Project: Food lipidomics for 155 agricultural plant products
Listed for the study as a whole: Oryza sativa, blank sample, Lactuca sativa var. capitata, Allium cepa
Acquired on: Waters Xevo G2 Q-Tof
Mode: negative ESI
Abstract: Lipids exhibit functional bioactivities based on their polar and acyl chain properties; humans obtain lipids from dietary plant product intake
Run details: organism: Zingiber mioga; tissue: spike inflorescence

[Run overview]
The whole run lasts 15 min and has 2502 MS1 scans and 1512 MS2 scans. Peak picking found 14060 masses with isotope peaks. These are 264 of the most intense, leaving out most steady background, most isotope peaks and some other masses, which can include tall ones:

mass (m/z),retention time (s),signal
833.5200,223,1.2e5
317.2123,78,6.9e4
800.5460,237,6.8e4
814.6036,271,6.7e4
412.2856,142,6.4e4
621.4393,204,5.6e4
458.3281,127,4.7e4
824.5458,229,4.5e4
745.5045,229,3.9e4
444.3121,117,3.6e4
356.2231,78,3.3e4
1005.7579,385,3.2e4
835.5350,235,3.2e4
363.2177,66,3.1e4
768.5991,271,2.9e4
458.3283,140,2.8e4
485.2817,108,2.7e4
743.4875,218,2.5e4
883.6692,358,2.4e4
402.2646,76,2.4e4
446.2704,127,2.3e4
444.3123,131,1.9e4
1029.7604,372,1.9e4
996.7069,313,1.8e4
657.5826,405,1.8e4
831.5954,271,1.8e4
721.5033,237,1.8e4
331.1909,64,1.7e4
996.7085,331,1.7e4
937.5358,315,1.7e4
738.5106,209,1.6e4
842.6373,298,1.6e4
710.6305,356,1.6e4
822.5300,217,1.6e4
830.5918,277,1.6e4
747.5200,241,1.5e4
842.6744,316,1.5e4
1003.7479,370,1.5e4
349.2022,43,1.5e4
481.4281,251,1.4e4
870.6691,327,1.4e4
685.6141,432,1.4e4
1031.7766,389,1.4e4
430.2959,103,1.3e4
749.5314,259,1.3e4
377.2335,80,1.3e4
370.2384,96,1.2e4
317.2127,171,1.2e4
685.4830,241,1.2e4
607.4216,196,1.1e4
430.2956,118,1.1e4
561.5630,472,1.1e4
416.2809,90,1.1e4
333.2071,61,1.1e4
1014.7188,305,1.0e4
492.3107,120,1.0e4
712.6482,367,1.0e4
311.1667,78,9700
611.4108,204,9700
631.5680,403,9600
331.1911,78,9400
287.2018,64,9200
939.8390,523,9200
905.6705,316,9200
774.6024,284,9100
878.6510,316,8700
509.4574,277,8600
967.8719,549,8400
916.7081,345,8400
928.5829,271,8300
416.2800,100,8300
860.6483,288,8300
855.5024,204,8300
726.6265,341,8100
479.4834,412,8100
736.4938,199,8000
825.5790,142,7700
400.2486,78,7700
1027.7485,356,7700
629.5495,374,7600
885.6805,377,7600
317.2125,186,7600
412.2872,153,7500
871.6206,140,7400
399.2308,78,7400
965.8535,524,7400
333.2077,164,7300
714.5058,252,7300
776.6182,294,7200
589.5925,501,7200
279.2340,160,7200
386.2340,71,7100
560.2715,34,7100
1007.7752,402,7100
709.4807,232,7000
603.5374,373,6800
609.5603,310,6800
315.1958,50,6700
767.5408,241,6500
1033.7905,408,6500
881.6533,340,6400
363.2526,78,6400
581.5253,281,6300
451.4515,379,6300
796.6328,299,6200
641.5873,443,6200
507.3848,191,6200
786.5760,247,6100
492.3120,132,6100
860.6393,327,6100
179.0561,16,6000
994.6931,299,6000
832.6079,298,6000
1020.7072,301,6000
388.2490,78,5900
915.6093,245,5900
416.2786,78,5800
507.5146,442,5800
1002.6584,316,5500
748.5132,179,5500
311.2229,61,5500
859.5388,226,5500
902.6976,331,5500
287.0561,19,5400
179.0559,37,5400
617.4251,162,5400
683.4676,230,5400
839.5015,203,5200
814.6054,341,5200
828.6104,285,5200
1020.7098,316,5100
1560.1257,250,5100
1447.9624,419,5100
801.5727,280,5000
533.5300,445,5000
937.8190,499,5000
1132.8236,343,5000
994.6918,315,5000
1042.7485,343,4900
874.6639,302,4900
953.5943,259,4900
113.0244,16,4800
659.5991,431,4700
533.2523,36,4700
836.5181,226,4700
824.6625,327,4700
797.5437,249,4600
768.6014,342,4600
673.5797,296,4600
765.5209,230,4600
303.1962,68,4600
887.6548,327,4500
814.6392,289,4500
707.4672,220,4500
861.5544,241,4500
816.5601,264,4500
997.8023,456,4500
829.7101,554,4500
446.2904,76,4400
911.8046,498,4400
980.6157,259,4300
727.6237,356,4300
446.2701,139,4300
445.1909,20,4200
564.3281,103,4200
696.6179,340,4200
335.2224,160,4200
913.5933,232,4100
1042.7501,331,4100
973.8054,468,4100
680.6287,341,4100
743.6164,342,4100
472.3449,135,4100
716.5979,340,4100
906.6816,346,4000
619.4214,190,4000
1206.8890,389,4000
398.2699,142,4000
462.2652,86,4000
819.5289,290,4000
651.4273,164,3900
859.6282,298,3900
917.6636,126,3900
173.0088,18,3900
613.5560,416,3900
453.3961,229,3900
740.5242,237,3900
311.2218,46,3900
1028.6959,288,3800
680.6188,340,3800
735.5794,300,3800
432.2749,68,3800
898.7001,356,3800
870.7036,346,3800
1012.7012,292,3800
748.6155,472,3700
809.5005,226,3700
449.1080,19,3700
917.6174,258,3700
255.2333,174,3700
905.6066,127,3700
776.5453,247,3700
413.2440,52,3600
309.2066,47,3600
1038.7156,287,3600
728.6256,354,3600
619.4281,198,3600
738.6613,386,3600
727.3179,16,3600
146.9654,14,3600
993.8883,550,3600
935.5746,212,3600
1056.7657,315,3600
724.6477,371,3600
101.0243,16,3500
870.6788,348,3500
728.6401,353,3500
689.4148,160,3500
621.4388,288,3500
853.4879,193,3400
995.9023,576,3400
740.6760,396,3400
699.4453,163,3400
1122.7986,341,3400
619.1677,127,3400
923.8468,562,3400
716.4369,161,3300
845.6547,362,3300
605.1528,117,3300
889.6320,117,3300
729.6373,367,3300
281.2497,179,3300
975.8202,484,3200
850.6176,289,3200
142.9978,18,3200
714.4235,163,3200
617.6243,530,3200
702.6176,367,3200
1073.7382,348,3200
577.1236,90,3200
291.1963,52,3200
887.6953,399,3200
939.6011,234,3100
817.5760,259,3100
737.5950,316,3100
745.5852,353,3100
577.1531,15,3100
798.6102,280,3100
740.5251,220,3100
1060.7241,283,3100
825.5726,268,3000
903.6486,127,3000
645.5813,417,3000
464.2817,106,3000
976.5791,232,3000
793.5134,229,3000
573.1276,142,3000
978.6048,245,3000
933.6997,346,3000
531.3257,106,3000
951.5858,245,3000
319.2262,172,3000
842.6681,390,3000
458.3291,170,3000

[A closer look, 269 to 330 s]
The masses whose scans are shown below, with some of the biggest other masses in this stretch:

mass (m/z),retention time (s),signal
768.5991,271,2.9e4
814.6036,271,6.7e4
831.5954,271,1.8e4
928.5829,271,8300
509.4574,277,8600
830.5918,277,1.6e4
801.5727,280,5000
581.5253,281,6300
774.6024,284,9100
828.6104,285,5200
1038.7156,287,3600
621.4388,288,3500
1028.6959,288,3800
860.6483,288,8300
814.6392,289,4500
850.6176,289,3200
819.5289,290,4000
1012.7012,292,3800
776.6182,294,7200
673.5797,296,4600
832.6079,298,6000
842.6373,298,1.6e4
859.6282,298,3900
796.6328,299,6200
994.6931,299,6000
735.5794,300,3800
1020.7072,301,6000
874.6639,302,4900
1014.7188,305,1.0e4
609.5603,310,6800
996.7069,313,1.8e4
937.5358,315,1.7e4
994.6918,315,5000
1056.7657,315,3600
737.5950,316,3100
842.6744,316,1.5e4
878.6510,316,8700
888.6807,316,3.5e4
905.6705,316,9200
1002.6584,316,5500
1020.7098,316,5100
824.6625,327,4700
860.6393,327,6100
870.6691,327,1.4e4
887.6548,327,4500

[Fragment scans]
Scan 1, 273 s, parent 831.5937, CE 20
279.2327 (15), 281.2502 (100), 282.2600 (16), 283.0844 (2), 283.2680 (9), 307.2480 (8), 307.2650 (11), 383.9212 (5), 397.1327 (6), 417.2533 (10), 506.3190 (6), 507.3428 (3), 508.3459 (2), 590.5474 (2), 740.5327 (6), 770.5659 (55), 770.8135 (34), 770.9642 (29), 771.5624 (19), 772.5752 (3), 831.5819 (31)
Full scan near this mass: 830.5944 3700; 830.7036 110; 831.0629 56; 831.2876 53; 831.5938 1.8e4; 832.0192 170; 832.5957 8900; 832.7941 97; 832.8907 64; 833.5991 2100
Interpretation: Likely the lipid PC 36:2 (C44H84NO8P, [M+HCOO]-). What was isolated is the M+1 isotope of that ion.

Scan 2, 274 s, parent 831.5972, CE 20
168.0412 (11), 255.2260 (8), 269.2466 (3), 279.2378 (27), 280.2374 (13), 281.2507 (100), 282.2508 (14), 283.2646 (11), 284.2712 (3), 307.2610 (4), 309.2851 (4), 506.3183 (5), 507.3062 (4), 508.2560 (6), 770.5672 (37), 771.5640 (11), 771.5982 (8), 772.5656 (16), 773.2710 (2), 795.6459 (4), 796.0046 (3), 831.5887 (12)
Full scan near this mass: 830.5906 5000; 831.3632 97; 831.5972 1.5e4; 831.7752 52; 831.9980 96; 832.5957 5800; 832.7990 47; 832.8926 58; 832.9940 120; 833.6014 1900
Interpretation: Ion formula C45H85NO10P-; adduct and structure open. What was isolated is the M+1 isotope of that ion.

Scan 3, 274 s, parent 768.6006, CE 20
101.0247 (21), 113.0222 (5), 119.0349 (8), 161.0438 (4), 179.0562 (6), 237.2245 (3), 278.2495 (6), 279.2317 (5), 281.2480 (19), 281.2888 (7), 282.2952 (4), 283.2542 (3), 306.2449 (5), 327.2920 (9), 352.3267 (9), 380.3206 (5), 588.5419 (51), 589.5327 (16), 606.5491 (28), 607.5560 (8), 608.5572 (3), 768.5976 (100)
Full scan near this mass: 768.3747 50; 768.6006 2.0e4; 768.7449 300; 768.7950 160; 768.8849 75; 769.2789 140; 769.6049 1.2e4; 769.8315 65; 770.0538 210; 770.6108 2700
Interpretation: Ion formula C44H82NO9-; adduct and structure open. Class: Sphingolipids.
Peaks: 101.0247: C4H5O3-; 119.0349: C4H7O4-; 179.0562: C6H11O6-; 278.2495: C18H32NO-; 279.2317: C18H31O2-; 281.2480: C18H33O2-; 306.2449: C19H32NO2-; 327.2920: C20H39O3-; 589.5327: C42H69O-; 606.5491: C38H72NO4-; 768.5976: precursor

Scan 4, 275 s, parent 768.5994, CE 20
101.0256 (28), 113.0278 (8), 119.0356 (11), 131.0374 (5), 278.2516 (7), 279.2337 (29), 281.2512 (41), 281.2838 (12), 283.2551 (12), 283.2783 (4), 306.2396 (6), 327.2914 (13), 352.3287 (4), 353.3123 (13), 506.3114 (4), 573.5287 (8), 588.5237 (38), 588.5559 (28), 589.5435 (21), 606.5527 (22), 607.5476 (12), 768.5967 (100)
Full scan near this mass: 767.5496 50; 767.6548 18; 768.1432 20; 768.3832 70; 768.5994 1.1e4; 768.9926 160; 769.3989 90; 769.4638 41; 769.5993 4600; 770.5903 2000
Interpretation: Tentative composition C44H82NO9-.
Peaks: 119.0356: C4H7O4-; 131.0374: C8H5NO-•; 279.2337: C18H31O2-; 281.2838: C19H37O-; 327.2914: C20H39O3-; 588.5237: C34H70NO6-; 588.5559: C35H74NO5-; 589.5435: C35H73O6-; 607.5476: C42H71O2-; 768.5967: precursor

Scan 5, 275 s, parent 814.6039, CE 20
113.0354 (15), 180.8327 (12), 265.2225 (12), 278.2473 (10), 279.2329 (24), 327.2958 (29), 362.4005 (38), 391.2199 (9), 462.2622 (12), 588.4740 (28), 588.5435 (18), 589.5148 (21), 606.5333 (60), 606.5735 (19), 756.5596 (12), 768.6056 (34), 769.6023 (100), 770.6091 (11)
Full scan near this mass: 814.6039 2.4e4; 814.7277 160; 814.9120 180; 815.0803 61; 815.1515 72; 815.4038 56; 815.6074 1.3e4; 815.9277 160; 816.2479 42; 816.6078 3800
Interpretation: Appears at about the same time as scan 3, and the two masses fit one molecule, C44H83NO9, as [M-H]- there and [M+HCOO]- here. That would make the ion C45H84NO11-.
Peaks: 278.2473: C18H32NO-; 279.2329: C18H31O2-; 588.4740: C37H64O5-•; 606.5333: C34H72NO7-; 606.5735: C43H74O-•; 756.5596: C42H78NO10- (C3H6O lost); 769.6023: C44H83NO9-•

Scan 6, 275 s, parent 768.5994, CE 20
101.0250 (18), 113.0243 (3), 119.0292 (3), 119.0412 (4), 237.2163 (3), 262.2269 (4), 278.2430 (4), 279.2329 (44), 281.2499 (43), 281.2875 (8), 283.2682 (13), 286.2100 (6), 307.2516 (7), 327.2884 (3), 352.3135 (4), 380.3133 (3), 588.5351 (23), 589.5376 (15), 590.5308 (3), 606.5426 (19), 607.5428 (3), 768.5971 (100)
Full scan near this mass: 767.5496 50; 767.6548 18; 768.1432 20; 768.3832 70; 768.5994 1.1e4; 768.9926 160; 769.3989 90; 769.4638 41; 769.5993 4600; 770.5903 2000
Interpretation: Likely the lipid HexCer 38:2;O3 (C44H83NO9, [M-H]-).
Peaks: 101.0250: C4H5O3-; 113.0243: C5H5O3-; 279.2329: C18H31O2-; 281.2499: C18H33O2-; 307.2516: C19H33NO2-•; 327.2884: C20H39O3-; 588.5351: C38H70NO3-; 590.5308: C41H68NO-; 606.5426: C38H72NO4-; 607.5428: C42H71O2-; 768.5971: precursor

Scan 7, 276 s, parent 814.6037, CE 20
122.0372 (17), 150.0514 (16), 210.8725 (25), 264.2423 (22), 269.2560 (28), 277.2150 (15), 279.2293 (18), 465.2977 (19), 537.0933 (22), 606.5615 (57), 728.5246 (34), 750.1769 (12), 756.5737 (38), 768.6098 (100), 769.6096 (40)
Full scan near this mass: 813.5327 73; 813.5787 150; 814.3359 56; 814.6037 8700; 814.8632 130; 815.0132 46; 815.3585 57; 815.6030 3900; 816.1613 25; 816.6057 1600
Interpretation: Elutes with scan 6, and together they fit one molecule, C44H83NO9, as [M-H]- there and [M+HCOO]- here. So this ion is probably C45H84NO11-.

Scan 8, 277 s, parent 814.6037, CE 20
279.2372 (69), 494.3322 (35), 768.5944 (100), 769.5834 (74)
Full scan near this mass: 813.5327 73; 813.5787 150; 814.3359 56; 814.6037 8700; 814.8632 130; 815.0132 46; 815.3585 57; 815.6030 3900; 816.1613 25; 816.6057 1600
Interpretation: Appears at about the same time as scan 6, and the two masses fit one molecule, C44H83NO9, as [M-H]- there and [M+HCOO]- here. That would make the ion C45H84NO11-.
Peaks: 494.3322: C24H48NO9-; 768.5944: C44H82NO9- (CH2O2 lost); 769.5834: C44H81O10- (CH3NO lost)

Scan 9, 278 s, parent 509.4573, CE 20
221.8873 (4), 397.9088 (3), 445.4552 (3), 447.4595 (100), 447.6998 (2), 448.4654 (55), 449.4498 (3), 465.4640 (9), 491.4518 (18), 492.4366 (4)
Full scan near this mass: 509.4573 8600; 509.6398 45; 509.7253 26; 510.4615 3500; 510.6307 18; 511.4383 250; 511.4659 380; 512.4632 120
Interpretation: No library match. Ranked ion formulas (unconfirmed): C32H61O4- 0.64. If right, neutral C32H62O4, [M-H]-.

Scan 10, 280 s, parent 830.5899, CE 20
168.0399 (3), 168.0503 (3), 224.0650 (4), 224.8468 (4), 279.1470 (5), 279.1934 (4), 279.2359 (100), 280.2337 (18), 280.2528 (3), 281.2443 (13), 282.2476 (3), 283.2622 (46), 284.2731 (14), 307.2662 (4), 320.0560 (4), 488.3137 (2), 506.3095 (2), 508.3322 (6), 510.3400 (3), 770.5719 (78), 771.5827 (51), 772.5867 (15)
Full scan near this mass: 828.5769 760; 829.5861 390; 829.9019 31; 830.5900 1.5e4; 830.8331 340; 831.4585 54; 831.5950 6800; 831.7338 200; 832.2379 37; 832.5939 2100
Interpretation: Ion formula C45H85NO10P-; adduct and structure open.

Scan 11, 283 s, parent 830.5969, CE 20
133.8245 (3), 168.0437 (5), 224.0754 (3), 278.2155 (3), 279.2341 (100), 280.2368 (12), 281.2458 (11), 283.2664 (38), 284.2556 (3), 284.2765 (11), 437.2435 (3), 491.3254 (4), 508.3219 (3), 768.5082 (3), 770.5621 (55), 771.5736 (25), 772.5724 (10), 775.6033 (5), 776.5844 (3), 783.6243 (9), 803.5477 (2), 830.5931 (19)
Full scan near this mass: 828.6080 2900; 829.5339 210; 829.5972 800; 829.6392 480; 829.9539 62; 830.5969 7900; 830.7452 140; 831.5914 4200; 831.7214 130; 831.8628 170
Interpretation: Ion formula C45H85NO10P-; adduct and structure open. This scan alone may not settle the call.

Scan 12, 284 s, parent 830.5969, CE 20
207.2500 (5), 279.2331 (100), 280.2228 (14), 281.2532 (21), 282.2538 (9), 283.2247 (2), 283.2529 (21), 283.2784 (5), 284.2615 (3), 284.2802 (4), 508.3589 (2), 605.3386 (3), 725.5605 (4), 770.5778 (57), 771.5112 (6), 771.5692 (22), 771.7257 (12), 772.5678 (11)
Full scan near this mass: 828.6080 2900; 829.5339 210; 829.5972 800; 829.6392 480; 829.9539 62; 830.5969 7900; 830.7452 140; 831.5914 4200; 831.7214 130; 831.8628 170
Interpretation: Ion formula C45H85NO10P-; adduct and structure open. This scan alone may not settle the call.

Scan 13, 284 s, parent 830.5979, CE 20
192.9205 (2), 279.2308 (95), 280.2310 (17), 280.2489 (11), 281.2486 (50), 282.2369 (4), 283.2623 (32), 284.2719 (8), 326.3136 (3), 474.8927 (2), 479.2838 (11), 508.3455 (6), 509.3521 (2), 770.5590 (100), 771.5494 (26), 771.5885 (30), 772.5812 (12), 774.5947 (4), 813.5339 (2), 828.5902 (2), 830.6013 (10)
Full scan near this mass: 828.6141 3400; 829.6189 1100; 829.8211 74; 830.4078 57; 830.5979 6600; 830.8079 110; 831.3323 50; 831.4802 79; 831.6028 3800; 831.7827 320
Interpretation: Ion formula C45H85NO10P-; adduct and structure open. This scan alone may not settle the call.

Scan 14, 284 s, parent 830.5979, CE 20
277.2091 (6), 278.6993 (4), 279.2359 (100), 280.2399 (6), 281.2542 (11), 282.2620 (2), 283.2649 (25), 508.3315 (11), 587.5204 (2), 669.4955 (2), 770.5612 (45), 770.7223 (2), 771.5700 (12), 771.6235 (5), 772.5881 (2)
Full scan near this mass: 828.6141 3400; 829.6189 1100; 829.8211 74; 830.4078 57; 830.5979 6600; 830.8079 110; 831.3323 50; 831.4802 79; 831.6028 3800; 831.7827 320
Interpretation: Ion formula C45H85NO10P-; adduct and structure open. This scan alone may not settle the call.

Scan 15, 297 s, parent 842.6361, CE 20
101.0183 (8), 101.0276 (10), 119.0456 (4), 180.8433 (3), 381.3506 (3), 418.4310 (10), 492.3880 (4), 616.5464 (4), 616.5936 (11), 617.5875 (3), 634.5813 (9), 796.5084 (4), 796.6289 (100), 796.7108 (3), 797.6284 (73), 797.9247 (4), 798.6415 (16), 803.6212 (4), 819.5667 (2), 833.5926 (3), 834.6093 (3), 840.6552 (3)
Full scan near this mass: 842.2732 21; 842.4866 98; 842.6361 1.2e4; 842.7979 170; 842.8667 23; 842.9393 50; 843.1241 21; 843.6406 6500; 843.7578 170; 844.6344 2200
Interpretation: Ion formula C47H88NO11-; adduct and structure open.
Peaks: 492.3880: C26H54NO7-; 616.5936: C45H76-•; 634.5813: C40H76NO4-; 796.6289: C46H86NO9- (CH2O2 lost); 798.6415: C46H88NO9- (CO2 lost)

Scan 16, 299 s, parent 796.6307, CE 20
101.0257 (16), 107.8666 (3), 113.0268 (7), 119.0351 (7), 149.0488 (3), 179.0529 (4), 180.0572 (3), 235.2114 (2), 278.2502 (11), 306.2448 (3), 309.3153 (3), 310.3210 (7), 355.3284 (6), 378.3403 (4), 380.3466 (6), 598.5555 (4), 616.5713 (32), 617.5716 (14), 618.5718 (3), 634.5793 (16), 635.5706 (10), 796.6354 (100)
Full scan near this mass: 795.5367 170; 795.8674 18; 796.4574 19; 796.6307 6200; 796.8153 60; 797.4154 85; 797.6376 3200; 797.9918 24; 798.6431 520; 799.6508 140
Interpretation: Elutes with scan 15, and the two masses fit one molecule, C46H87NO9, as [M+HCOO]- there and [M-H]- here. The ion is then C46H86NO9-.
Peaks: 119.0351: C4H7O4-; 278.2502: C18H32NO-; 306.2448: C19H32NO2-; 309.3153: C21H41O-; 378.3403: C24H44NO2-; 380.3466: C28H44-•; 598.5555: C40H72NO2-; 616.5713: C40H74NO3-; 617.5716: C37H77O6-; 618.5718: C36H76NO6-; 634.5793: C40H76NO4-; 796.6354: precursor

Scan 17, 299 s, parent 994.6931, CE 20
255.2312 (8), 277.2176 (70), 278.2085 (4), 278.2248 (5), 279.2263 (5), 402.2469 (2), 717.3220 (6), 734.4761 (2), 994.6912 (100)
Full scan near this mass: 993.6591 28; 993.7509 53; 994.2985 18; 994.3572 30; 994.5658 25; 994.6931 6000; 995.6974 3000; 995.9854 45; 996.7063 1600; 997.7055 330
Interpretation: Tentatively CCC=CCC=CCC=CCCCCCCCC(=O)OCC(COP(=O)(O)OCCNC(=O)CCCC=CCC=CCC=CCC=CCCCCC)OC(=O)CCCCCCCC=CCC=CCCC or a related isomer (C59H98NO9P, [M-H]-).
Structure candidates for C59H98NO9P [M-H]-, most likely first: 30% CCC=CCC=CCC=CCCCCCCCC(=O)OCC(COP(=O)(O)OCCNC(=O)CCCC=CCC=CCC=CCC=CCCCCC)OC(=O)CCCCCCCC=CCC=CCCC; 17% CCCC=CCC=CCCCCCCCC(=O)OC(COC(=O)CCCCC=CCC=CCC=CCCCCC)COP(=O)(O)OCCNC(=O)CCCC=CCC=CCC=CCC=CCCCCC; 4% CCC=CCC=CCC=CCC=CCC=CCC=CCCC(=O)NCCOP(=O)(O)OCC(COC(=O)CCCCCCCCCCCCC)OC(=O)CCCCC=CCC=CCC=CCCCCC; 49% other
Peaks: 277.2176: C18H29O2-; 994.6912: precursor

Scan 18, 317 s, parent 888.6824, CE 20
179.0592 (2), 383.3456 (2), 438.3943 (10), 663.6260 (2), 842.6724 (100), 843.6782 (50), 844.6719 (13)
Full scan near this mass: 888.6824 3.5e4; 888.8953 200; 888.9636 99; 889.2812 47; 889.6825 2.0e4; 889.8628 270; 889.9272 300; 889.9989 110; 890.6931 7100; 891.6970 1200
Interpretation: Ion formula C49H94NO12-; adduct and structure open. Class: Sphingolipids.
Peaks: 438.3943: C27H52NO3-; 842.6724: C48H92NO10- (CH2O2 lost)

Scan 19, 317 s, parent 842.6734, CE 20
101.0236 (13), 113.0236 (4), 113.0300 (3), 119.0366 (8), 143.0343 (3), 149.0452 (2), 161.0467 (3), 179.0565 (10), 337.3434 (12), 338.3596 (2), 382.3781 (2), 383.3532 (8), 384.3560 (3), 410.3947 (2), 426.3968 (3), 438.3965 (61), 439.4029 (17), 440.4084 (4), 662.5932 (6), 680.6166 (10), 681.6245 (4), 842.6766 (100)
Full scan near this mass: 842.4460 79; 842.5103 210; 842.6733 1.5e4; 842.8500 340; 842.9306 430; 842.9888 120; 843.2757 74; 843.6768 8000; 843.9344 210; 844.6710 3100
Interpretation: Appears at about the same time as scan 18, and the two masses fit one molecule, C48H93NO10, as [M+HCOO]- there and [M-H]- here. Lipid HexCer 42:1;O4 (C48H93NO10, [M-H]-); chains and positions are not fixed.
Peaks: 101.0236: C4H5O3-; 113.0236: C5H5O3-; 119.0366: C7H5NO-•; 143.0343: C6H7O4-; 179.0565: C6H11O6-; 383.3532: C24H47O3-; 426.3968: C26H52NO3-; 438.3965: C27H52NO3-; 662.5932: C38H80NO7-; 680.6166: C42H82NO5-; 842.6766: precursor

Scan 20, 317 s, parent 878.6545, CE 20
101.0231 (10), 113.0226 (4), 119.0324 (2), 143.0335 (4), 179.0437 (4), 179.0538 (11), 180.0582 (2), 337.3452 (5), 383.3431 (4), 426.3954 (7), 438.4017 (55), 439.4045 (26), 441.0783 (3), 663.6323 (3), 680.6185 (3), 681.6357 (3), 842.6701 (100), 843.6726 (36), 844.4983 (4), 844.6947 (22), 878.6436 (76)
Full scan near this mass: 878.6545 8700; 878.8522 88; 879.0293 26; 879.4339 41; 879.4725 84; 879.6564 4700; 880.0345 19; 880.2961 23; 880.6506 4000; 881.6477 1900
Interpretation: Elutes with scan 19, and together they fit one molecule, C48H93NO10, as [M-H]- there and [M+Cl]- here. A weak lead: HexCer 42:1;O4, C48H93NO10, [M+Cl]-. This scan alone may not settle the call.
Peaks: 426.3954: C26H52NO3-; 842.6701: C48H92NO10- (HCl lost); 878.6436: precursor

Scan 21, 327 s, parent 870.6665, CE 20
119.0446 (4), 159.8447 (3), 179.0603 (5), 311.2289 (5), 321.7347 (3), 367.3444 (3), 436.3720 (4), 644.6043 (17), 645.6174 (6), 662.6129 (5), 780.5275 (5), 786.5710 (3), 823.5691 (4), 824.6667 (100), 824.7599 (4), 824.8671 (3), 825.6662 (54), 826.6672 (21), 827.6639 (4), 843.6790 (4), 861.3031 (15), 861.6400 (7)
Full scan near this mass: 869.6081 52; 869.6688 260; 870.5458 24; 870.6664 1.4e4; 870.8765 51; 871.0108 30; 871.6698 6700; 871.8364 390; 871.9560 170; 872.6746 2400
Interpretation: Ion formula C49H92NO11-; adduct and structure open.
Peaks: 645.6174: C43H81O3-; 662.6129: C42H80NO4-; 824.6667: C48H90NO9- (CH2O2 lost); 825.6662: C48H91NO9-•; 827.6639: C48H91O10- (HNCO lost)

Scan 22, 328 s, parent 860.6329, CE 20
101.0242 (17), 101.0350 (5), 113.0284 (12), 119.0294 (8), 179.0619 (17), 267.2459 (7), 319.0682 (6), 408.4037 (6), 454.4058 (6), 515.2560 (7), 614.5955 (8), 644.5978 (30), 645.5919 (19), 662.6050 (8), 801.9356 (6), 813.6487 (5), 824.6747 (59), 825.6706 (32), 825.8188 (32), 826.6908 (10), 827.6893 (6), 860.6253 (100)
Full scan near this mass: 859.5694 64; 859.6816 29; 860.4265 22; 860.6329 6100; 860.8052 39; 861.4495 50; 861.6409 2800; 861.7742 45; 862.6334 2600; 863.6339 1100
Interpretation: Comes out with scan 21, and the two masses fit one molecule, C48H91NO9, as [M+HCOO]- there and [M+Cl]- here. Without that clue: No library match. No confident formula. By mass alone: 101.0350 C3H5N2O2-, 101.0242 C4H5O3-.

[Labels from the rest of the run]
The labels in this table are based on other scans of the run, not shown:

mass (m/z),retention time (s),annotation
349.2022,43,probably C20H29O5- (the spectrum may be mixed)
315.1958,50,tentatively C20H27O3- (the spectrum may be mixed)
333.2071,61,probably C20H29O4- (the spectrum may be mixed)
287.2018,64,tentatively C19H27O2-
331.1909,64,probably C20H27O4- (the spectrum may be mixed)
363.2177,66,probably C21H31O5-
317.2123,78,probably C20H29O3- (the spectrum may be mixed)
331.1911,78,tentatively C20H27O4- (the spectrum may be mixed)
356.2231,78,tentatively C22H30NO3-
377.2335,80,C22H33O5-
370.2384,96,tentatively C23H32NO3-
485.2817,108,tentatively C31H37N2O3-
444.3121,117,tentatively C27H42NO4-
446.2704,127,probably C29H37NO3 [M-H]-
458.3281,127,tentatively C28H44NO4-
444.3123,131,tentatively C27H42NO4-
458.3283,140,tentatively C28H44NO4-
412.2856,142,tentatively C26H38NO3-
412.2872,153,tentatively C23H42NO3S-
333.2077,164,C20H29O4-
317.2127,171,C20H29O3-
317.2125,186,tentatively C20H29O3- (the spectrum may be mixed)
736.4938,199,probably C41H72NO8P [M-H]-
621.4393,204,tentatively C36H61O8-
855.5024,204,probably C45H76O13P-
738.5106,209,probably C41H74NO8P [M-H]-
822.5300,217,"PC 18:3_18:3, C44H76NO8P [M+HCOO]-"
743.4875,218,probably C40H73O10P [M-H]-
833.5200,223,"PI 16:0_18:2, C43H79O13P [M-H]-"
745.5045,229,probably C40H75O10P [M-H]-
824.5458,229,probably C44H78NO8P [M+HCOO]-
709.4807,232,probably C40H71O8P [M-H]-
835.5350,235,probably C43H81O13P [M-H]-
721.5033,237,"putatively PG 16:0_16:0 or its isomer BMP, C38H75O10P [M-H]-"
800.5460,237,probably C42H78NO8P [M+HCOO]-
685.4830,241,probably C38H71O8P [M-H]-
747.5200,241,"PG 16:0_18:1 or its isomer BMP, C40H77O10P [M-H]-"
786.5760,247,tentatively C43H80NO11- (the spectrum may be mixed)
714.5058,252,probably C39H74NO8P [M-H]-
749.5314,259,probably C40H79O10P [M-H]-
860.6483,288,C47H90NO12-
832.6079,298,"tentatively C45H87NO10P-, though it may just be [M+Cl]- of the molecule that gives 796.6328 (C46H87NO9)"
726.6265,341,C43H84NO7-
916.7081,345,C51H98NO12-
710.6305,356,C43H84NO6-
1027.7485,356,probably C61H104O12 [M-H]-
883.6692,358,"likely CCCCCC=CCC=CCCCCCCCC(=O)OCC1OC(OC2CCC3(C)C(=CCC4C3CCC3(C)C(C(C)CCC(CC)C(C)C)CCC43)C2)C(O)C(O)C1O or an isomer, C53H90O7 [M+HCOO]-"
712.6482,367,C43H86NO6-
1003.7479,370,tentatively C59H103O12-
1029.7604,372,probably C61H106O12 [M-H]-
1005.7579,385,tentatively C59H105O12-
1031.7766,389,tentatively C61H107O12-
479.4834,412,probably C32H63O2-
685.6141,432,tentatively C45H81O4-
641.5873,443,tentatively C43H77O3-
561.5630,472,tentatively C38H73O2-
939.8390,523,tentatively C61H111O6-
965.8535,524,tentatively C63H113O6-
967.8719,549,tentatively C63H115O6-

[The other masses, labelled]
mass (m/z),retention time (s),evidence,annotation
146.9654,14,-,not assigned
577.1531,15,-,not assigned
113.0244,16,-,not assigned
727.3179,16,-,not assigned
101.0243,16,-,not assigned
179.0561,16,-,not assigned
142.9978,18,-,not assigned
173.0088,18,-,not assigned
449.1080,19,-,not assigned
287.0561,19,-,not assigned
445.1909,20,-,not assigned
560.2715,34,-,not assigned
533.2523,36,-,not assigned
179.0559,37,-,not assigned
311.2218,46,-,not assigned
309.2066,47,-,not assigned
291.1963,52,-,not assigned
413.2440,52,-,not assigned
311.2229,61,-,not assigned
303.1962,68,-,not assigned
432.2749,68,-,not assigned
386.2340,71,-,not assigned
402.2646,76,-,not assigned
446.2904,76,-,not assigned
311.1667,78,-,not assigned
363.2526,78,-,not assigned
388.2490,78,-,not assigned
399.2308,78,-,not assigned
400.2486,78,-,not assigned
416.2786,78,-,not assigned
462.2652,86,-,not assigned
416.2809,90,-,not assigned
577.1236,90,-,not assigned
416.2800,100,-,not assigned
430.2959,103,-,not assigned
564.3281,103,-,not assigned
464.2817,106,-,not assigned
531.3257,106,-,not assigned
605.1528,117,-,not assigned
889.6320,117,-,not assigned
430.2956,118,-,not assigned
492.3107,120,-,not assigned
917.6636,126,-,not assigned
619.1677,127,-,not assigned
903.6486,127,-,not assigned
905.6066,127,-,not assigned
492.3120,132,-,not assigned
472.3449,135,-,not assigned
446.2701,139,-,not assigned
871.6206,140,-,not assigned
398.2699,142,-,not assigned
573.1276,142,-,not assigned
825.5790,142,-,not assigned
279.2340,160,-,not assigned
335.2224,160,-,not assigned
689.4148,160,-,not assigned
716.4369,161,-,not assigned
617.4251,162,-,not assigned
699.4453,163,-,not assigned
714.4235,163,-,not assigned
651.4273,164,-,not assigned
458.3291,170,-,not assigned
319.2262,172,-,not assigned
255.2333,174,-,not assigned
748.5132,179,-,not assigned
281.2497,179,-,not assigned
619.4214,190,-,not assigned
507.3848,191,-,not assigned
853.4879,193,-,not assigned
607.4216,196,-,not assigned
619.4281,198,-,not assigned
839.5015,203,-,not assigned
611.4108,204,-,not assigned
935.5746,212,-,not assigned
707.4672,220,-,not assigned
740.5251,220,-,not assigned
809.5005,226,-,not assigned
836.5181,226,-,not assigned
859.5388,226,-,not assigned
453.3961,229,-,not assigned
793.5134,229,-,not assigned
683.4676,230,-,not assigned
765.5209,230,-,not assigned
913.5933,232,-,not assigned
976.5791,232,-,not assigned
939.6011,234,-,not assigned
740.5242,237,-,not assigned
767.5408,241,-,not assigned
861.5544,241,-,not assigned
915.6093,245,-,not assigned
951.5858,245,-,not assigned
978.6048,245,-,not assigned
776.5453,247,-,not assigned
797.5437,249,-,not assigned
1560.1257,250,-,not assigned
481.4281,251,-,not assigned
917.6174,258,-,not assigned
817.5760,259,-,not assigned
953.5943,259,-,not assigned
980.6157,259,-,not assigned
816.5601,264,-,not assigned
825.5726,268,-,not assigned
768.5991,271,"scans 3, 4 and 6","likely HexCer 38:2;O3, C44H83NO9 [M-H]-"
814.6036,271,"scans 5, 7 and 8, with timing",probably [M+HCOO]- of the molecule that gives 768.5991 (likely HexCer 38:2;O3)
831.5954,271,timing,probably [M+NO3]- of the molecule that gives 768.5991 (likely HexCer 38:2;O3)
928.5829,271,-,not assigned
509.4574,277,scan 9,not assigned
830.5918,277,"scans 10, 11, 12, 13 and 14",probably C45H85NO10P-
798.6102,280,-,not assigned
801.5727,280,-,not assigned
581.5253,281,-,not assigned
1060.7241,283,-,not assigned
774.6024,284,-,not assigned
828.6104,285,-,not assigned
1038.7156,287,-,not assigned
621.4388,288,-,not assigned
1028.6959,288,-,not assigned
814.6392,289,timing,probably [M-H]- of the molecule that gives 860.6483 (C46H89NO10)
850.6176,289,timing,probably [M+Cl]- of the molecule that gives 860.6483 (C46H89NO10)
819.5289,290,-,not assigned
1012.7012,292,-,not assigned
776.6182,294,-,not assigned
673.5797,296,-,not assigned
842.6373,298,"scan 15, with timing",probably [M+HCOO]- of the molecule that gives 796.6328 (C46H87NO9)
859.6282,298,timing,probably [M+NO3]- of the molecule that gives 796.6328 (C46H87NO9)
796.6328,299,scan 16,probably C46H87NO9 [M-H]-
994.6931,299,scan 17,"tentatively CCC=CCC=CCC=CCCCCCCCC(=O)OCC(COP(=O)(O)OCCNC(=O)CCCC=CCC=CCC=CCC=CCCCCC)OC(=O)CCCCCCCC=CCC=CCCC or an isomer, C59H98NO9P [M-H]-"
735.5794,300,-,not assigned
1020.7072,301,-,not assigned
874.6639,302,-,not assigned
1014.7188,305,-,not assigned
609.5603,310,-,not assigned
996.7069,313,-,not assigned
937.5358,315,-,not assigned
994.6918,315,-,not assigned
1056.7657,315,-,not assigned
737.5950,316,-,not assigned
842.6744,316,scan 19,"HexCer 42:1;O4, C48H93NO10 [M-H]-"
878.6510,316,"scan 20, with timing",probably [M+Cl]- of the molecule that gives 842.6744 (HexCer 42:1;O4)
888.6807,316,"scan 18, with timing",probably [M+HCOO]- of the molecule that gives 842.6744 (HexCer 42:1;O4)
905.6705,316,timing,probably [M+NO3]- of the molecule that gives 842.6744 (HexCer 42:1;O4)
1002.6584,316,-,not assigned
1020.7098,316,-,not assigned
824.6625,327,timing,probably [M-H]- of the molecule that gives 870.6691 (C48H91NO9)
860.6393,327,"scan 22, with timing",probably [M+Cl]- of the molecule that gives 870.6691 (C48H91NO9)
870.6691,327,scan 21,"C49H92NO11-, which with 824.6625, 860.6393 and 887.6548 fits [M+HCOO]- of C48H91NO9"
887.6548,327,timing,probably [M+NO3]- of the molecule that gives 870.6691 (C48H91NO9)
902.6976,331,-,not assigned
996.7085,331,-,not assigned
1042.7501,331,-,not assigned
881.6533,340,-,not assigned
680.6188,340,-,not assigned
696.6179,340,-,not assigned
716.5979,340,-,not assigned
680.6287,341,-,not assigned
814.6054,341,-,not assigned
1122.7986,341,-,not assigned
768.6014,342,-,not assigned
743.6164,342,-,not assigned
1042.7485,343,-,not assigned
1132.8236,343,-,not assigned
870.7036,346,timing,probably [M-H]- of the molecule that gives 916.7081 (C50H97NO10)
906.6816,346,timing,probably [M+Cl]- of the molecule that gives 916.7081 (C50H97NO10)
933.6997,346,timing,probably [M+NO3]- of the molecule that gives 916.7081 (C50H97NO10)
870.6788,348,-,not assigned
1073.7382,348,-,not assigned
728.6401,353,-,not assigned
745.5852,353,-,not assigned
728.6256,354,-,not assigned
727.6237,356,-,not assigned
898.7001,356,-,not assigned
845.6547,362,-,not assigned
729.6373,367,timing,probably [M+NO3]- of the molecule that gives 712.6482 (C42H85NO4)
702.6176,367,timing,probably [M+Cl]- of the molecule that gives 712.6482 (C42H85NO4)
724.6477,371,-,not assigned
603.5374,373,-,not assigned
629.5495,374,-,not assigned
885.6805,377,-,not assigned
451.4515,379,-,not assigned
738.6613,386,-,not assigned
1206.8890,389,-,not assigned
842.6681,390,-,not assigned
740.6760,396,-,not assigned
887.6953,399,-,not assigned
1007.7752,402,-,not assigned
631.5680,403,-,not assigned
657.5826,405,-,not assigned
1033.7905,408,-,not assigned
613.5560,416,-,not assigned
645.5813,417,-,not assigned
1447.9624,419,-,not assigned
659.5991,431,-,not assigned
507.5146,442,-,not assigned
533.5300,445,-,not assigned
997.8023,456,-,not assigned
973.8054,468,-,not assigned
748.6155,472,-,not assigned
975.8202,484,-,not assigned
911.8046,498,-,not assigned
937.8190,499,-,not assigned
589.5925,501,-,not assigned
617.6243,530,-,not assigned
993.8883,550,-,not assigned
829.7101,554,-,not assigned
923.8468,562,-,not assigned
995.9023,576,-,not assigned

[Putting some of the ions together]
- At 271 s, 3 masses probably come from one molecule, likely HexCer 38:2;O3 (C44H83NO9): 768.5991 [M-H]-, 814.6036 [M+HCOO]- and 831.5954 [M+NO3]-.
- At 288 s, 3 masses probably come from one molecule, C46H89NO10: 860.6483 [M+HCOO]-, 814.6392 [M-H]- and 850.6176 [M+Cl]-.
- At 299 s, 3 masses probably come from one molecule, C46H87NO9: 796.6328 [M-H]-, 842.6373 [M+HCOO]- and 859.6282 [M+NO3]-.
- At 316 s, 4 masses probably come from one molecule, HexCer 42:1;O4 (C48H93NO10): 842.6744 [M-H]-, 888.6807 [M+HCOO]-, 878.6510 [M+Cl]- and 905.6705 [M+NO3]-.
- At 327 s, 4 masses probably come from one molecule, C48H91NO9: 870.6691 [M+HCOO]-, 824.6625 [M-H]-, 860.6393 [M+Cl]- and 887.6548 [M+NO3]-.
- At 345 s, 4 masses probably come from one molecule, C50H97NO10: 916.7081 [M+HCOO]-, 870.7036 [M-H]-, 906.6816 [M+Cl]- and 933.6997 [M+NO3]-.
- At 367 s, 3 masses probably come from one molecule, C42H85NO4: 712.6482 [M+HCOO]-, 702.6176 [M+Cl]- and 729.6373 [M+NO3]-.